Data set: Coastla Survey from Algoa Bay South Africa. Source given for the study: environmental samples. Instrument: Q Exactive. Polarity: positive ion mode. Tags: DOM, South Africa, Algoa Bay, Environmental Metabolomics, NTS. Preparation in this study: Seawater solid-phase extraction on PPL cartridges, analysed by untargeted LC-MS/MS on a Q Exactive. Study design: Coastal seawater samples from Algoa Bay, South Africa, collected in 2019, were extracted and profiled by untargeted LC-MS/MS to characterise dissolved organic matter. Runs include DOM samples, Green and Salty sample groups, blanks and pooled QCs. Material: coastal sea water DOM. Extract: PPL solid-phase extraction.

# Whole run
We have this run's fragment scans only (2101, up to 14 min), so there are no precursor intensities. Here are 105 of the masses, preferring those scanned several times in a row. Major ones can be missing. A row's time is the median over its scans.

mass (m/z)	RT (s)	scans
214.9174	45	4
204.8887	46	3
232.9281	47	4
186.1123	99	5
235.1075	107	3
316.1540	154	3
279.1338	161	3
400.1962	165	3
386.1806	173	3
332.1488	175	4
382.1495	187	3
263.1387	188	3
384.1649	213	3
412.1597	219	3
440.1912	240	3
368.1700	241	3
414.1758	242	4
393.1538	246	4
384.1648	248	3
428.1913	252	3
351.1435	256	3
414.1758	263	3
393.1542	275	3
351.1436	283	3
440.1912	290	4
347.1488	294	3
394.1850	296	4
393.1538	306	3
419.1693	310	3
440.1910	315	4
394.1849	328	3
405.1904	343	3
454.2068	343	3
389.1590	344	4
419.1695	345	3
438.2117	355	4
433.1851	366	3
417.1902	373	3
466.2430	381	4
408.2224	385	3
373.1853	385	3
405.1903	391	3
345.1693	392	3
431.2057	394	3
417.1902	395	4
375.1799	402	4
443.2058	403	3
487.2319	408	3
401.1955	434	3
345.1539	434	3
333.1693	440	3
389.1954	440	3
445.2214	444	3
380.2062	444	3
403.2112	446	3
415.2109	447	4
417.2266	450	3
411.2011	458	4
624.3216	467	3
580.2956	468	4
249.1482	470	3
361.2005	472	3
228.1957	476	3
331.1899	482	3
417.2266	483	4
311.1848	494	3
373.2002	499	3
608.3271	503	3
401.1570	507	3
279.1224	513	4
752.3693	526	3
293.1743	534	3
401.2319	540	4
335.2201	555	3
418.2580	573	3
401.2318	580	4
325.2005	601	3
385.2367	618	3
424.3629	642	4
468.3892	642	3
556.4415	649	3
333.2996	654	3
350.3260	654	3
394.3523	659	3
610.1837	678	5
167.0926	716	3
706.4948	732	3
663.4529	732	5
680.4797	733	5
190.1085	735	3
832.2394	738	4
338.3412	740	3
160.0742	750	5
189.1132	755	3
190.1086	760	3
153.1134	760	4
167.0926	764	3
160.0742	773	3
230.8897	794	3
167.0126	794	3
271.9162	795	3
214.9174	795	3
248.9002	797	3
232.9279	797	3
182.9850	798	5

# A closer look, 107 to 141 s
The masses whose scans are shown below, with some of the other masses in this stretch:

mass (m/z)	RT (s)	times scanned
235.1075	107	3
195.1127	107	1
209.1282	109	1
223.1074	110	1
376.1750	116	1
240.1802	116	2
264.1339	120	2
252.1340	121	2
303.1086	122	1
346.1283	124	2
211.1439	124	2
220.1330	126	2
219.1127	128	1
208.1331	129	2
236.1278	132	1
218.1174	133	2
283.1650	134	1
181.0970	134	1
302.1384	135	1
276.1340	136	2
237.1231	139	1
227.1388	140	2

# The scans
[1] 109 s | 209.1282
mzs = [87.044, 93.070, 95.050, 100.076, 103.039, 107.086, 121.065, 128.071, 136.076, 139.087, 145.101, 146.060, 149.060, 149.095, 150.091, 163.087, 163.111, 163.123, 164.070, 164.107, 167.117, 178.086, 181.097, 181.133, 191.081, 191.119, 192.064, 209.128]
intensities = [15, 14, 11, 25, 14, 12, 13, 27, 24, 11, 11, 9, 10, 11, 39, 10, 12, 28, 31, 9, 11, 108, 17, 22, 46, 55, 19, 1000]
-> Tentative composition C11H17N2O2+.
Peak formulas, by exact mass:
- 209.128: C11H17N2O2+ (precursor)
- 191.119: C11H15N2O+ loss of H2O
- 181.133: C10H17N2O+ loss of CO
- 181.097: C9H13N2O2+ loss of C2H4
- 178.086: C10H12NO2+ loss of CH5N
- 167.117: C9H15N2O+ loss of C2H2O
- 164.107: C10H14NO+ loss of CH3NO
- 164.070: C9H10NO2+ loss of C2H7N
- 163.123: C10H15N2+ loss of CH2O2
- 163.087: C9H11N2O+ loss of C2H6O
- 150.091: C9H12NO+ loss of C2H5NO
- 149.095: C10H13O+ loss of CH4N2O
- 149.060: C9H9O2+ loss of C2H8N2
- 146.060: C9H8NO+
- 139.087: C7H11N2O+ loss of C4H6O
- 136.076: C8H10NO+ loss of C3H7NO
- 128.071: C6H10NO2+ loss of C5H7N
- 121.065: C8H9O+ loss of C3H8N2O
- 107.086: C8H11+
- 100.076: C5H10NO+
- 95.050: C6H7O+
- 93.070: C7H9+
- 87.044: C4H7O2+

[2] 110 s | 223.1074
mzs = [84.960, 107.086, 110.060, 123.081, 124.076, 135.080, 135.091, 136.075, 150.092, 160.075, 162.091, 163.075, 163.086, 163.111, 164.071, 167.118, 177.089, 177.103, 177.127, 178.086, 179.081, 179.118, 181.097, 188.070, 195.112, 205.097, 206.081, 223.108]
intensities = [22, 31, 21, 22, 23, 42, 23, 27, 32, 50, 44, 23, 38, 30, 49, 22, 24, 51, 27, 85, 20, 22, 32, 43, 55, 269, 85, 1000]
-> Composition C11H15N2O3+; not identified further.
Peak formulas, by exact mass:
- 223.108: C11H15N2O3+ (precursor)
- 206.081: C11H12NO3+ loss of NH3
- 205.097: C11H13N2O2+ loss of H2O
- 188.070: C11H10NO2+ loss of H2O + NH3
- 181.097: C9H13N2O2+ loss of C2H2O
- 179.118: C10H15N2O+ loss of CO2
- 178.086: C10H12NO2+ loss of CH3NO
- 177.103: C10H13N2O+ loss of CH2O2
- 167.118: C9H15N2O+ loss of C2O2
- 164.071: C9H10NO2+ loss of C2H5NO
- 163.086: C9H11N2O+ loss of C2H4O2
- 163.075: C10H11O2+ loss of CH4N2O
- 162.091: C10H12NO+ loss of CH3NO2
- 160.075: C10H10NO+ loss of CH5NO2
- 150.092: C9H12NO+ loss of C2H3NO2
- 136.075: C8H10NO+ loss of C3H5NO2
- 135.080: C9H11O+ loss of C2H4N2O2
- 124.076: C7H10NO+ loss of C4H5NO2
- 123.081: C8H11O+
- 110.060: C6H8NO+
- 107.086: C8H11+

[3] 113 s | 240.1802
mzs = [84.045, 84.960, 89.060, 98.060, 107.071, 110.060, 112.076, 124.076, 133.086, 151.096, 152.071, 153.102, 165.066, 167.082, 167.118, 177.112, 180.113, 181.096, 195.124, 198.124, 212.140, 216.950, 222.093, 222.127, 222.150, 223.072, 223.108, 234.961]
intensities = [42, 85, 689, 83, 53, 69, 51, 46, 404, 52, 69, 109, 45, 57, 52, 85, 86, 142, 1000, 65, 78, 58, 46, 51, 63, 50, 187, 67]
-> Composition C10H26NO5+; not identified further. A better scan would help confirm this.

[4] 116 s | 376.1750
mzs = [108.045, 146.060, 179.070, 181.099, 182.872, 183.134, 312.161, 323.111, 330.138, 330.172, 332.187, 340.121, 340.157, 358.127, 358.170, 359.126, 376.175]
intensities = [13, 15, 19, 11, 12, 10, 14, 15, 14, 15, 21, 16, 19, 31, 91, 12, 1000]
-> C20H26NO6+; most likely C20H25NO6 as [M+H]+. No structure assigned.

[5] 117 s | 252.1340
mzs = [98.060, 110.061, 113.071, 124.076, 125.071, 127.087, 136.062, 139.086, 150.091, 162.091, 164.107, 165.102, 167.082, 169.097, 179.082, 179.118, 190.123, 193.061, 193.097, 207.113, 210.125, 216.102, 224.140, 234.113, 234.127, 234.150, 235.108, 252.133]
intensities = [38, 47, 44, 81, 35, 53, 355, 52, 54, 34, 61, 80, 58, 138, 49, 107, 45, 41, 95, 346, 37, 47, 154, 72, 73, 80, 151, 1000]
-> Tentative composition C12H18N3O3+. The call may need more than this one scan.
Peak formulas, by exact mass:
- 252.133: C12H18N3O3+ (precursor)
- 235.108: C12H15N2O3+ loss of NH3
- 224.140: C11H18N3O2+ loss of CO
- 210.125: C10H16N3O2+ loss of C2H2O
- 207.113: C11H15N2O2+ loss of CH3NO
- 193.097: C10H13N2O2+ loss of C2H5NO
- 193.061: C9H9N2O3+ loss of C3H9N
- 179.118: C10H15N2O+ loss of C2H3NO2
- 179.082: C9H11N2O2+ loss of C3H7NO
- 169.097: C8H13N2O2+ loss of C4H5NO
- 167.082: C8H11N2O2+ loss of C4H7NO
- 165.102: C9H13N2O+ loss of C3H5NO2
- 164.107: C10H14NO+ loss of C2H4N2O2
- 162.091: C10H12NO+ loss of C2H6N2O2
- 150.091: C9H12NO+
- 139.086: C7H11N2O+
- 127.087: C6H11N2O+
- 125.071: C6H9N2O+
- 124.076: C7H10NO+
- 113.071: C5H9N2O+
- 110.061: C6H8NO+
- 98.060: C5H8NO+

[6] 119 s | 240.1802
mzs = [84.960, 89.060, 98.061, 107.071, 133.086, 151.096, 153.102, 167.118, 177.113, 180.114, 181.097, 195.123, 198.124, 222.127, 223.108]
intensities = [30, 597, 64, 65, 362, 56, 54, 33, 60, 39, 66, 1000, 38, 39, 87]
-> C10H26NO5+; most likely C10H22O5 as [M+NH4]+. No structure assigned. Class: Organooxygen compounds.
Peak formulas, by exact mass:
- 195.123: C8H19O5+ loss of C2H7N
- 177.113: C8H17O4+
- 151.096: C6H15O4+ loss of C4H11NO
- 107.071: C4H11O3+
- 89.060: C4H9O2+
Candidates for C10H22O5 [M+NH4]+, with the chance of each:
- 3,6,9,12-Tetraoxatetradecan-1-ol, CCOCCOCCOCCOCCO 43%
- other 57%

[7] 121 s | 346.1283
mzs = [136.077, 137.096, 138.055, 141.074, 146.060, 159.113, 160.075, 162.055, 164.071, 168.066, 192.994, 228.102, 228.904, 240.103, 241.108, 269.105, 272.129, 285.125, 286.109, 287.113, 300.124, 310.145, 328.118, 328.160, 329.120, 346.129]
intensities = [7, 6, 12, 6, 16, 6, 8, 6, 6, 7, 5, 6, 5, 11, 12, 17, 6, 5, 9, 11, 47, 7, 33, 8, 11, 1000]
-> C18H20NO6+; most likely C18H19NO6 as [M+H]+. No structure assigned.
Peak formulas, by exact mass:
- 346.129: C18H20NO6+ (precursor)
- 328.118: C18H18NO5+ loss of H2O
- 300.124: C17H18NO4+ loss of CH2O2
- 272.129: C16H18NO3+ loss of C2H2O3
- 269.105: C16H15NO3+•
- 241.108: C12H17O5+
- 240.103: C15H14NO2+
- 228.102: C14H14NO2+
- 168.066: C8H10NO3+
- 164.071: C9H10NO2+
- 162.055: C9H8NO2+
- 160.075: C10H10NO+
- 146.060: C9H8NO+
- 138.055: C7H8NO2+
- 137.096: C9H13O+
- 136.077: C8H10NO+

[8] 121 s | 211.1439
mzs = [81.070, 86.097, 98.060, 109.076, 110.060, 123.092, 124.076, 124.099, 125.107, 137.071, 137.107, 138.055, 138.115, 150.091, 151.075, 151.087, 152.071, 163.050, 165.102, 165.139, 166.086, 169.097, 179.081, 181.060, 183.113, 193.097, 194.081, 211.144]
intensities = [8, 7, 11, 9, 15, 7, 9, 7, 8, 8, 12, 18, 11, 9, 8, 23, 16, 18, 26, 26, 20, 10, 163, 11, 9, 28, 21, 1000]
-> Tentative composition C11H19N2O2+.

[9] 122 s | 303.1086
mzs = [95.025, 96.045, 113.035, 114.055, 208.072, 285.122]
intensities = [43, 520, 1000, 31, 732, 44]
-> Ion C14H15N4O4+; neutral C14H14N4O4, RDBE 10; structure open.
Peak formulas, by exact mass:
- 208.072: C9H10N3O3+ loss of C5H5NO
- 113.035: C4H5N2O2+
- 96.045: C5H6NO+
- 95.025: C4H3N2O+

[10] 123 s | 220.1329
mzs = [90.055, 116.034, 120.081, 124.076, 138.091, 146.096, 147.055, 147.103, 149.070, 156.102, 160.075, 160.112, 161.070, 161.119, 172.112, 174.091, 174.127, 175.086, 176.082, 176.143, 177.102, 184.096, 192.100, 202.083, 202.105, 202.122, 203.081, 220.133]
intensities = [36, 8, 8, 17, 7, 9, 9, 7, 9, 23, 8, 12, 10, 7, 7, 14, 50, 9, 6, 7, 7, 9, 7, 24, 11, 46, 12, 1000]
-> Composition C13H18NO2+; not identified further.
Peak formulas, by exact mass:
- 220.133: C13H18NO2+ (precursor)
- 176.143: C12H18N+ loss of CO2
- 174.127: C12H16N+ loss of CH2O2
- 174.091: C11H12NO+ loss of C2H6O
- 172.112: C12H14N+ loss of CH4O2
- 161.119: C11H15N+•
- 160.112: C11H14N+ loss of C2H4O2
- 156.102: C8H14NO2+ loss of C5H4
- 146.096: C10H12N+ loss of C3H6O2
- 138.091: C8H12NO+ loss of C5H6O
- 124.076: C7H10NO+ loss of C6H8O
- 120.081: C8H10N+
- 90.055: C3H8NO2+
Candidates for C13H17NO2 [M+H]+, with the chance of each:
- Pethidinic acid, CN1CCC(C(=O)O)(c2ccccc2)CC1 11%
- other 89%

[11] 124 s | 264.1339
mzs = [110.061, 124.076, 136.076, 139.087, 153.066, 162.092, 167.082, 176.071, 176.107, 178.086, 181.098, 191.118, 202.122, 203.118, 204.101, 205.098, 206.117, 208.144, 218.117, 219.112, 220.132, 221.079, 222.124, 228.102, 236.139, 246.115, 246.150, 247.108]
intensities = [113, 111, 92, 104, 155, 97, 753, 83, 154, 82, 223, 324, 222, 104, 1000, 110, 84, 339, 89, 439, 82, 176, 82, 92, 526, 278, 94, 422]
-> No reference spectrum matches. No formula scored well. Mass differences fit NH3 to 247.108, CO to 236.139, CH3NO to 219.112. Low-mass fragments fit 167.082 C8H11N2O2+, 153.066 C7H9N2O2+, 139.087 C7H11N2O+, 136.076 C8H10NO+, 124.076 C7H10NO+, 110.061 C6H8NO+.

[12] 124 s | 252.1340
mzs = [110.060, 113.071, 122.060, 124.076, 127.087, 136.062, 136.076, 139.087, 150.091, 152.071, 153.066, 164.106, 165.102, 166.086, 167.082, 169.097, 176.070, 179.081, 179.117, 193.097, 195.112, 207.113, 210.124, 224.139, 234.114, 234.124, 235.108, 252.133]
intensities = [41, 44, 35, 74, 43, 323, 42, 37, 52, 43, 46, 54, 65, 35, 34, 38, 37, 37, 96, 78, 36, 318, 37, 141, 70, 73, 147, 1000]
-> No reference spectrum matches. No formula scored well. Mass differences fit NH3 to 235.108, H2O to 234.124, CO to 224.139, CH3NO to 207.113. Low-mass fragments fit 169.097 C8H13N2O2+, 167.082 C8H11N2O2+, 153.066 C7H9N2O2+, 152.071 C8H10NO2+, 150.091 C9H12NO+, 139.087 C7H11N2O+, 136.076 C8H10NO+, 127.087 C6H11N2O+, 124.076 C7H10NO+, 122.060 C7H8NO+, 113.071 C5H9N2O+, 110.060 C6H8NO+.

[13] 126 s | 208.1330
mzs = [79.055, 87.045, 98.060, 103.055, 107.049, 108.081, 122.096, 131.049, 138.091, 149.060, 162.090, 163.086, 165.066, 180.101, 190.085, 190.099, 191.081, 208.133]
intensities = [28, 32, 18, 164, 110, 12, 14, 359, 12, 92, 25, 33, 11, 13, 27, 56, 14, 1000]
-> Composition C12H18NO2+; not identified further.
Peak formulas, by exact mass:
- 208.133: C12H18NO2+ (precursor)
- 190.099: C12H14O2+•
- 149.060: C9H9O2+ loss of C3H9N
- 131.049: C9H7O+
- 107.049: C7H7O+
- 103.055: C8H7+
- 98.060: C5H8NO+
- 87.045: C4H7O2+
- 79.055: C6H7+

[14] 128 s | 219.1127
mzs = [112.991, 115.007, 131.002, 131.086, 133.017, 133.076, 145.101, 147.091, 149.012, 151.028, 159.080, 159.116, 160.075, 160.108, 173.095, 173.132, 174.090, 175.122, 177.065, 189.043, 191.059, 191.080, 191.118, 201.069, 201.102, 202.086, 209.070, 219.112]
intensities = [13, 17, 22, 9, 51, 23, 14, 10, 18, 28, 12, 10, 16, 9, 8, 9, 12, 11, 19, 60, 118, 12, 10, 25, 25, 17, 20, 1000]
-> Tentative composition C12H15N2O2+.

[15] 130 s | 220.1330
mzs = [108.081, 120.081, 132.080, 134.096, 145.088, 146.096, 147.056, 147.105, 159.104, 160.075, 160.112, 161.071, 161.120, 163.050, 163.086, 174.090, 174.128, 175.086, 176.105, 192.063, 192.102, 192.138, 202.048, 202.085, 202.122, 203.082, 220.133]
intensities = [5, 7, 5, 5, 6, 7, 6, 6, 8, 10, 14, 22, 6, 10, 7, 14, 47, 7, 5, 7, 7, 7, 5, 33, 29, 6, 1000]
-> C13H18NO2+; most likely C13H17NO2 as [M+H]+. No structure assigned.

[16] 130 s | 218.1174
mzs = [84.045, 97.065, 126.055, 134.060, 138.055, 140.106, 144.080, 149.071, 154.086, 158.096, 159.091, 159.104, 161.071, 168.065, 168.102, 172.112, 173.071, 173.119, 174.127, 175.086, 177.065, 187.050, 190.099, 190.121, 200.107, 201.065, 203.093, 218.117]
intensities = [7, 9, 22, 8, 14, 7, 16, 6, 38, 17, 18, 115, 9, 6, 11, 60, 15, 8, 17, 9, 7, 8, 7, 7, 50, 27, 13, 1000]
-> C13H16NO2+; most likely C13H15NO2 as [M+H]+. No structure assigned. Class: Indoles and derivatives.
Peak formulas, by exact mass:
- 218.117: C13H16NO2+ (precursor)
- 200.107: C13H14NO+ loss of H2O
- 172.112: C12H14N+ loss of CH2O2
- 168.102: C9H14NO2+ loss of C4H2
- 159.104: C11H13N+•
- 158.096: C11H12N+ loss of C2H4O2
- 154.086: C8H12NO2+ loss of C5H4
- 144.080: C10H10N+ loss of C3H6O2
- 138.055: C7H8NO2+ loss of C6H8
- 134.060: C8H8NO+ loss of C5H8O
- 126.055: C6H8NO2+ loss of C7H8
- 97.065: C6H9O+
- 84.045: C4H6NO+

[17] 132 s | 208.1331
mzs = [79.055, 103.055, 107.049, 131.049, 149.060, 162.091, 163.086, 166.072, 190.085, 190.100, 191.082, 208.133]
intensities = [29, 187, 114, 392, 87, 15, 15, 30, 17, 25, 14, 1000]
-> Composition C12H18NO2+; not identified further.
Peak formulas, by exact mass:
- 208.133: C12H18NO2+ (precursor)
- 149.060: C9H9O2+ loss of C3H9N
- 131.049: C9H7O+
- 107.049: C7H7O+
- 103.055: C8H7+
- 79.055: C6H7+

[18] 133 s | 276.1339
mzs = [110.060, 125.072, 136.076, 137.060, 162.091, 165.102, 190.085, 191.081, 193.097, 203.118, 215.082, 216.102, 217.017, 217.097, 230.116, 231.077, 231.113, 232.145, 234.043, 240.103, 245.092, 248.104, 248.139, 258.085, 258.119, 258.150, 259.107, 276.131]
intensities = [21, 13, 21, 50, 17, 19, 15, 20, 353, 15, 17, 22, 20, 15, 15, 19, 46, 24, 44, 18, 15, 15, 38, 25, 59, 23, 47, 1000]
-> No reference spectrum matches. Formula candidates: C14H18N3O3+ 0.91. The first would be C14H17N3O3 as [M+H]+. Under C14H18N3O3+: assigned ions: 248.104 C12H14N3O3+, 245.092 C13H13N2O3+, 232.145 C13H18N3O+, 231.113 C13H15N2O2+, 231.077 C12H11N2O3+, 217.097 C12H13N2O2+, 216.102 C13H14NO2+, 215.082 C12H11N2O2+, 203.118 C12H15N2O+, 193.097 C10H13N2O2+, 191.081 C10H11N2O2+, 165.102 C9H13N2O+, 162.091 C10H12NO+, 137.060 C8H9O2+, 136.076 C8H10NO+, 110.060 C6H8NO+. Mass differences fit NH3 to 259.107, CO to 248.139, CH3NO to 231.113.

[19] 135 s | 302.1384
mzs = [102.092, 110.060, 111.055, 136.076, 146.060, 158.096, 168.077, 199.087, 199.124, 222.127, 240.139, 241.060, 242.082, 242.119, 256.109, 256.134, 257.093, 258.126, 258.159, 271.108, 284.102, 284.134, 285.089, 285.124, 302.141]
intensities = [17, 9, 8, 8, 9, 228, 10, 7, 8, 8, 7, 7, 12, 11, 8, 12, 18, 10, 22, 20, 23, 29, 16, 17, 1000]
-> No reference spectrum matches. Formula candidates: C17H20NO4+ 0.93. The first would be C17H19NO4 as [M+H]+. Under C17H20NO4+: assigned product ions: 256.134 C16H18NO2+, 242.119 C15H16NO2+, 242.082 C14H12NO3+, 158.096 C11H12N+, 146.060 C9H8NO+, 110.060 C6H8NO+, 102.092 C5H12NO+.

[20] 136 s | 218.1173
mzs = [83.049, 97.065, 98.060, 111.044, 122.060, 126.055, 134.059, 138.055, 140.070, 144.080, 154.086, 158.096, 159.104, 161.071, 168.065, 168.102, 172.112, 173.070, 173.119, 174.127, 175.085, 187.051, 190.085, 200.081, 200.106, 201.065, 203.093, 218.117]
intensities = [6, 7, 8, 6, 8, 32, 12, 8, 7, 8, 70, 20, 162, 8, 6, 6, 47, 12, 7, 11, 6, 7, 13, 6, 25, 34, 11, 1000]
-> C13H16NO2+; most likely C13H15NO2 as [M+H]+. No structure assigned.
Peak formulas, by exact mass:
- 218.117: C13H16NO2+ (precursor)
- 174.127: C12H16N+ loss of CO2
- 172.112: C12H14N+ loss of CH2O2
- 159.104: C11H13N+•
- 158.096: C11H12N+ loss of C2H4O2
- 154.086: C8H12NO2+ loss of C5H4
- 144.080: C10H10N+ loss of C3H6O2
- 140.070: C7H10NO2+ loss of C6H6
- 138.055: C7H8NO2+ loss of C6H8
- 134.059: C8H8NO+ loss of C5H8O
- 126.055: C6H8NO2+ loss of C7H8
- 122.060: C7H8NO+ loss of C6H8O
- 98.060: C5H8NO+
- 97.065: C6H9O+

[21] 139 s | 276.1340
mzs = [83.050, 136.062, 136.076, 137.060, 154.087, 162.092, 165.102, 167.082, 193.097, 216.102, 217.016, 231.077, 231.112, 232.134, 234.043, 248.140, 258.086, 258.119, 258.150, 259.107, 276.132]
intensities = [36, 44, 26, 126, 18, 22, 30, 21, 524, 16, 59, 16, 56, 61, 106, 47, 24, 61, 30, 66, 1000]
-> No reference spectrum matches. Formula candidates: C14H18N3O3+ 0.87. The first would be C14H17N3O3 as [M+H]+. Under C14H18N3O3+: fragments: 259.107 C14H15N2O3+, 248.140 C13H18N3O2+, 231.112 C13H15N2O2+, 193.097 C10H13N2O2+, 167.082 C8H11N2O2+, 165.102 C9H13N2O+, 162.092 C10H12NO+, 137.060 C8H9O2+, 136.076 C8H10NO+, 83.050 C5H7O+. Mass differences fit NH3 to 259.107, CH3NO to 231.112.

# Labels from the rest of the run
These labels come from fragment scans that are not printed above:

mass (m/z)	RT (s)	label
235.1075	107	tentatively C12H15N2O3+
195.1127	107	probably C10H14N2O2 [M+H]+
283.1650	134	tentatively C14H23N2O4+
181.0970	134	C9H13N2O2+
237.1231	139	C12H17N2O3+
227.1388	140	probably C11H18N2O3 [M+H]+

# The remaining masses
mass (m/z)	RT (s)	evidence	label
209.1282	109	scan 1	tentatively C11H17N2O2+
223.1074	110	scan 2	C11H15N2O3+
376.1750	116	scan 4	probably C20H25NO6 [M+H]+
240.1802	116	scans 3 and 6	probably C10H22O5 [M+NH4]+
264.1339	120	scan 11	unlabelled
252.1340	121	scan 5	tentatively C12H18N3O3+
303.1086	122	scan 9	C14H15N4O4+
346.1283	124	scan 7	probably C18H19NO6 [M+H]+
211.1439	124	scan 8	tentatively C11H19N2O2+
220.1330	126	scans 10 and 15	probably C13H17NO2 [M+H]+
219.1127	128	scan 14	tentatively C12H15N2O2+
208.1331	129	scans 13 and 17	C12H18NO2+
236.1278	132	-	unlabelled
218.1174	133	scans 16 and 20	probably C13H15NO2 [M+H]+
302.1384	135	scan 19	unlabelled
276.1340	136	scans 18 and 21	unlabelled